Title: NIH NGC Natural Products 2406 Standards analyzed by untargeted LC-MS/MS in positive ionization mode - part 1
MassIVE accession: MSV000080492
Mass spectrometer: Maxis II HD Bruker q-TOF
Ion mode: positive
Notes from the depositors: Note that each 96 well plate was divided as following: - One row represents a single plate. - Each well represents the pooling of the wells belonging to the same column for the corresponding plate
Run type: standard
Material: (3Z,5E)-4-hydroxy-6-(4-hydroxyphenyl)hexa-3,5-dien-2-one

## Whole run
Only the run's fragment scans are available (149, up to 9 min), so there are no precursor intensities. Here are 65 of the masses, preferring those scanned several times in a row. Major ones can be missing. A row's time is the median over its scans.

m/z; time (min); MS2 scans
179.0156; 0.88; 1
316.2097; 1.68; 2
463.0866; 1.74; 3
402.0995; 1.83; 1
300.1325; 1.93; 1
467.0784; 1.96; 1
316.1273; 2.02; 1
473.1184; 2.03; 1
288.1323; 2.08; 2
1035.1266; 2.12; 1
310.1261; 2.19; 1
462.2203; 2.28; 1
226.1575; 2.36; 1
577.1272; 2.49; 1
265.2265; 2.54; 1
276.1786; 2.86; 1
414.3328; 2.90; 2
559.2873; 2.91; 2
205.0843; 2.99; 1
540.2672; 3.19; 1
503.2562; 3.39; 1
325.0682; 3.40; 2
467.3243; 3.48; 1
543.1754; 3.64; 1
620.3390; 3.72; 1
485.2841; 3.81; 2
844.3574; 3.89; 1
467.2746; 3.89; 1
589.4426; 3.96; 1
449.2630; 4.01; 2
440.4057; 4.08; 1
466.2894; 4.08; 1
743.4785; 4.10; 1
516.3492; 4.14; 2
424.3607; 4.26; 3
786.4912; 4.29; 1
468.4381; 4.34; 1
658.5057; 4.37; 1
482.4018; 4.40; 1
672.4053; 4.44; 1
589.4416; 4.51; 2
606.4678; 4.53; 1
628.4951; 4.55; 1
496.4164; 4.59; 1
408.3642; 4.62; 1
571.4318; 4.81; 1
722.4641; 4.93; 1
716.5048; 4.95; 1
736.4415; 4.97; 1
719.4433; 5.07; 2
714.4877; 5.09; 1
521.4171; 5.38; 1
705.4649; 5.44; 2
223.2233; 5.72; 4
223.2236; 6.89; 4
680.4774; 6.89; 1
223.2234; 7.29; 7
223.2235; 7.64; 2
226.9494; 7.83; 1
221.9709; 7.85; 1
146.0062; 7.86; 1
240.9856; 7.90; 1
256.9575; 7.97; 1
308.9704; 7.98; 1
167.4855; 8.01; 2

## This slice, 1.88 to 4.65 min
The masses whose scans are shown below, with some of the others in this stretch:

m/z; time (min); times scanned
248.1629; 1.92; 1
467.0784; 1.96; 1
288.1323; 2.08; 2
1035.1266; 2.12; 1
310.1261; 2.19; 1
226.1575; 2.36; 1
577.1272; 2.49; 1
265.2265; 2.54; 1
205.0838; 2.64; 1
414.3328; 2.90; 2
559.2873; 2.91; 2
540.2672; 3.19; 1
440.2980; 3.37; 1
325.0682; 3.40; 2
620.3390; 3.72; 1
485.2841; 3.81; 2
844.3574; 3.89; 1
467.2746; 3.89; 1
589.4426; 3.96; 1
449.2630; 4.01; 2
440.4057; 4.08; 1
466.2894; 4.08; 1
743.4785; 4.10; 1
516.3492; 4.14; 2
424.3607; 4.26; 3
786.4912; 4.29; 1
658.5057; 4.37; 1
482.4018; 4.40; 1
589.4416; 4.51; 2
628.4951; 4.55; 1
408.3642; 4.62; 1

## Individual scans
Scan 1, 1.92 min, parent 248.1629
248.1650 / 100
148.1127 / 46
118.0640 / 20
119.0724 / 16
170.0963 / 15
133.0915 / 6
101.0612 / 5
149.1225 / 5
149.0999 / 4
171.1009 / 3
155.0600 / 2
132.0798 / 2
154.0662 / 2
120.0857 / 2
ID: Tentative composition C15H22NO2+.
Peak assignments: 101.0612 = C5H9O2+ | 118.0640 = C8H8N+ | 148.1127 = C10H14N+ | 170.0963 = C12H12N+ | 248.1650 = precursor

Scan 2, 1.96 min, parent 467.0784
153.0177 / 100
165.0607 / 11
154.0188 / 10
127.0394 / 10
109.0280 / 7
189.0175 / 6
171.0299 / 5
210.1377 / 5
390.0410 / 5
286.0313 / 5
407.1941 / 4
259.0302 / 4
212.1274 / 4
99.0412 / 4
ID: Tentative composition C20H19O13+.
Candidates for C20H20O14 [M+H-H2O]+, with the chance of each: O=C(OCC1OC(OC(=O)c2cc(O)c(O)c(O)c2)C(O)C(O)C1O)c1cc(O)c(O)c(O)c1 (21%) | none of these (79%)
Peak assignments: 109.0280 = C6H5O2+ | 127.0394 = C6H7O3+ | 153.0177 = C7H5O4+ | 171.0299 = C7H7O5+

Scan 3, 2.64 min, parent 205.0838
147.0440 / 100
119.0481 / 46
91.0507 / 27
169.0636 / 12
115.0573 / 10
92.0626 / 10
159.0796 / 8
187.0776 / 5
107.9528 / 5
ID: Tentative composition C12H13O3+.
Candidates, with the chance of each: 6-(4-hydroxyphenyl)hex-5-ene-2,4-dione, CC(=O)CC(=O)C=Cc1ccc(O)cc1 as [M+H]+ (6%) | prop-2-enyl 3-(4-hydroxyphenyl)prop-2-enoate, C=CCOC(=O)C=Cc1ccc(O)cc1 as [M+H]+ (4%) | 3-hydroxypropyl 3-(4-hydroxyphenyl)prop-2-enoate, O=C(C=Cc1ccc(O)cc1)OCCCO as [M+H-H2O]+ (3%) | none of these (87%)
Peak assignments: 119.0481 = C8H7O+ (loss of C4H6O2) | 147.0440 = C9H7O2+ (loss of C3H6O) | 159.0796 = C11H11O+ (loss of CH2O2) | 169.0636 = C12H9O+ (loss of 2 H2O) | 187.0776 = C12H11O2+ (loss of H2O)

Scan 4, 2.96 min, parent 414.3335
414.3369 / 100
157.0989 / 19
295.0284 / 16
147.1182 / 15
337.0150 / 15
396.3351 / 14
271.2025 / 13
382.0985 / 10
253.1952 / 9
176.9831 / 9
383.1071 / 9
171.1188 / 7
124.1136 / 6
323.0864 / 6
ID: Tentative composition C27H44NO2+.

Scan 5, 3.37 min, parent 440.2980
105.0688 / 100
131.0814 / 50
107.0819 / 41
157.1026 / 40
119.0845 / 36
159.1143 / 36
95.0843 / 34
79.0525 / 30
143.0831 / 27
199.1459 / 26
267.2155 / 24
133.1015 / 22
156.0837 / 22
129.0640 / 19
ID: Tentative composition C24H42NO6+.
Peak assignments: 79.0525 = C6H7+ | 95.0843 = C7H11+ | 105.0688 = C8H9+ | 119.0845 = C9H11+ | 133.1015 = C10H13+ | 157.1026 = C12H13+ | 199.1459 = C15H19+

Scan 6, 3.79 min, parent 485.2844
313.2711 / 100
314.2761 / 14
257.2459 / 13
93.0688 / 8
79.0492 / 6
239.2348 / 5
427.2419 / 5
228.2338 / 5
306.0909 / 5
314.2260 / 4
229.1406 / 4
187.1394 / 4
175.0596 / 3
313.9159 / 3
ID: A weak lead: LPG 16:0, C22H45O9P, [M+H]+.
Peak assignments: 93.0688 = C7H9+ | 239.2348 = C16H31O+ | 257.2459 = C16H33O2+ | 313.2711 = C19H37O3+ | 427.2419 = C19H40O8P+ (loss of C3H6O)

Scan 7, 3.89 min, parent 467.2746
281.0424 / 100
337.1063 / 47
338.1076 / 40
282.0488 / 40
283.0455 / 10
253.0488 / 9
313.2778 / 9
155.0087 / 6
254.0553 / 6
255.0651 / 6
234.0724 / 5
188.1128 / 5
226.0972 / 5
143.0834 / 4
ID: Tentative composition C22H44O8P+. A better scan would help confirm this. Some main peaks are unassigned, so the spectrum may be mixed.

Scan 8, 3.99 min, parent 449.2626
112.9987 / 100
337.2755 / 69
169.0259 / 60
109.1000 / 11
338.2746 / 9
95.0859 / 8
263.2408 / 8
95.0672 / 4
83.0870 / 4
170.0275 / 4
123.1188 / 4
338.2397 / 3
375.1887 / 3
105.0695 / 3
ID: Likely formula C22H41O7P ([M+H]+, ion C22H42O7P+). A better scan would help confirm this.
Candidates for C22H41O7P [M+H]+, with the chance of each: CCCCCC=CCC=CCCCCCCCC(=O)OCC(O)COP(=O)(O)OC (39%) | CCCCCC=CCC=CCCCCCCCC(=O)OC(CO)COP(=O)(O)OC (in silico) (4%) | none of these (57%)
Peak assignments: 95.0859 = C7H11+ | 109.1000 = C8H13+ | 112.9987 = CH6O4P+ | 169.0259 = C4H10O5P+ | 337.2755 = C21H37O3+

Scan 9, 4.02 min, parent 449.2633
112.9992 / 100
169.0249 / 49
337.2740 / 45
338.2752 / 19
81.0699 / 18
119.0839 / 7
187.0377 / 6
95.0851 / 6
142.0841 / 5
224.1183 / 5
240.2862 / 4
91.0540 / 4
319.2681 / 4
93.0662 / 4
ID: Likely formula C22H41O7P ([M+H]+, ion C22H42O7P+).
Candidates for C22H41O7P [M+H]+, with the chance of each: CCCCCC=CCC=CCCCCCCCC(=O)OCC(O)COP(=O)(O)OC (48%) | CCCCCC=CCC=CCCCCCCCC(=O)OC(CO)COP(=O)(O)OC (in silico) (5%) | none of these (47%)
Peak assignments: 81.0699 = C6H9+ | 91.0540 = C7H7+ | 95.0851 = C7H11+ | 112.9992 = CH6O4P+ | 119.0839 = C9H11+ | 169.0249 = C4H10O5P+ | 337.2740 = C21H37O3+

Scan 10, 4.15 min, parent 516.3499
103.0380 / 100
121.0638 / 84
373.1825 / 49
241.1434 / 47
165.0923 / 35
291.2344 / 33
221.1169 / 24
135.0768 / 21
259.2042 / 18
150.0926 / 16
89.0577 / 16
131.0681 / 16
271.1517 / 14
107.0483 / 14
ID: [M+NH4]+ of C27H46O8; a weak lead is CCCCCCCCCc1ccc(OCCOCCOCCOCCOCCOCC(=O)O)cc1 or something close to it. A better scan would help confirm this.
Candidates for C27H46O8 [M+NH4]+, with the chance of each: CCCCCCCCCc1ccc(OCCOCCOCCOCCOCCOCC(=O)O)cc1 (34%) | CCC(C)CCC(CC)c1ccc(OCCOCCOCCOCCOCCOCC(=O)O)cc1 (7%) | none of these (59%)
Peak assignments: 103.0380 = C4H7O3+ | 107.0483 = C7H7O+ | 121.0638 = C8H9O+ | 150.0926 = C9H12NO+ | 165.0923 = C10H13O2+ | 221.1169 = C13H17O3+ | 241.1434 = C13H21O4+ | 259.2042 = C18H27O+ | 271.1517 = C14H23O5+ | 291.2344 = C19H31O2+ | 373.1825 = C18H29O8+

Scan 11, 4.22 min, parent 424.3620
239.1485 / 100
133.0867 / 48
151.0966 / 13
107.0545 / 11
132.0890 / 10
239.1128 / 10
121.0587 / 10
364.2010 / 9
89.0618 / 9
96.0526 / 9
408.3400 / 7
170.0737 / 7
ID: [M+NH4]+ of C22H46O6; a weak lead is Laureth-5, CCCCCCCCCCCCOCCOCCOCCOCCOCCO or something close to it.
Peak assignments: 151.0966 = C6H15O4+ | 239.1485 = C10H23O6+

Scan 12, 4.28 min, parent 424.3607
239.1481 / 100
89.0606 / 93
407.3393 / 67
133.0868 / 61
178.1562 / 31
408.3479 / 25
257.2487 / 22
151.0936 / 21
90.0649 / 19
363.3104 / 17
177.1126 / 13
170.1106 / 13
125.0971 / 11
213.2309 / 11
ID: [M+NH4]+ of C22H46O6; a weak lead is Laureth-5, CCCCCCCCCCCCOCCOCCOCCOCCOCCO or something close to it.
Peak assignments: 125.0971 = C8H13O+ | 239.1481 = C10H23O6+ | 363.3104 = C20H43O5+ (loss of C2H7NO) | 407.3393 = C22H47O6+ (loss of NH3)

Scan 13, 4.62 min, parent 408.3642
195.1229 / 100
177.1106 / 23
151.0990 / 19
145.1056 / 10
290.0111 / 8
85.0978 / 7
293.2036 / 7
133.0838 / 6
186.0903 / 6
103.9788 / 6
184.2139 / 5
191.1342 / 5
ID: Likely formula C22H46O5 ([M+NH4]+, ion C22H50NO5+). Likely class: Organooxygen compounds.
Candidates for C22H46O5 [M+NH4]+, with the chance of each: 2-[2-[2-(2-tetradecoxyethoxy)ethoxy]ethoxy]ethanol, CCCCCCCCCCCCCCOCCOCCOCCOCCO (28%) | CCCCCCCCCCCCC(C)OCCOCCOCCOCCO (in silico) (4%) | none of these (68%)
Peak assignments: 195.1229 = C8H19O5+

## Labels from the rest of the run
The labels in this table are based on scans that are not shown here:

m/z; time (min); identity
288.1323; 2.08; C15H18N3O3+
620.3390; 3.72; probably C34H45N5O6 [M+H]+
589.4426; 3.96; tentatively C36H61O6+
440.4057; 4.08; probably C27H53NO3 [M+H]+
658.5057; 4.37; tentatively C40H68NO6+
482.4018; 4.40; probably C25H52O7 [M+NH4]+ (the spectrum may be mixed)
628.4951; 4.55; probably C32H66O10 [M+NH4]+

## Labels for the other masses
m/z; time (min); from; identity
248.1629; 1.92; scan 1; tentatively C15H22NO2+
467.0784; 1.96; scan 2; tentatively C20H19O13+
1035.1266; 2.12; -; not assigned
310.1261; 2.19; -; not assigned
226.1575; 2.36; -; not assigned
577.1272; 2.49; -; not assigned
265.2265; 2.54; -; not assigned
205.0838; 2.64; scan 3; tentatively C12H13O3+
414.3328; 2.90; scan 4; tentatively C27H44NO2+
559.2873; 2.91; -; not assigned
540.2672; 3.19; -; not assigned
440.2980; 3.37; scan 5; tentatively C24H42NO6+
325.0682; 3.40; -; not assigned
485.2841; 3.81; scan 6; tentatively LPG 16:0, C22H45O9P [M+H]+
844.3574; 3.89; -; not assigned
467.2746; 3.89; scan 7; tentatively C22H44O8P+ (the spectrum may be mixed)
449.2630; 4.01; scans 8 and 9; probably C22H41O7P [M+H]+
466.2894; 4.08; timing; probably [M+NH4]+ of the molecule that gives 449.2630 (C22H41O7P)
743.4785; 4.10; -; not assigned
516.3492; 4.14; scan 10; tentatively CCCCCCCCCc1ccc(OCCOCCOCCOCCOCCOCC(=O)O)cc1 or an isomer, C27H46O8 [M+NH4]+, usually a lab contaminant
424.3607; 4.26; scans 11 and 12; tentatively Laureth-5 or an isomer, C22H46O6 [M+NH4]+, usually a lab contaminant
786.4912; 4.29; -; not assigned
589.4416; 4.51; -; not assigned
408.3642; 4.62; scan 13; probably C22H46O5 [M+NH4]+

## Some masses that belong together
- At 4.01 min, 2 masses probably come from one molecule, C22H41O7P: 449.2630 [M+H]+ and 466.2894 [M+NH4]+.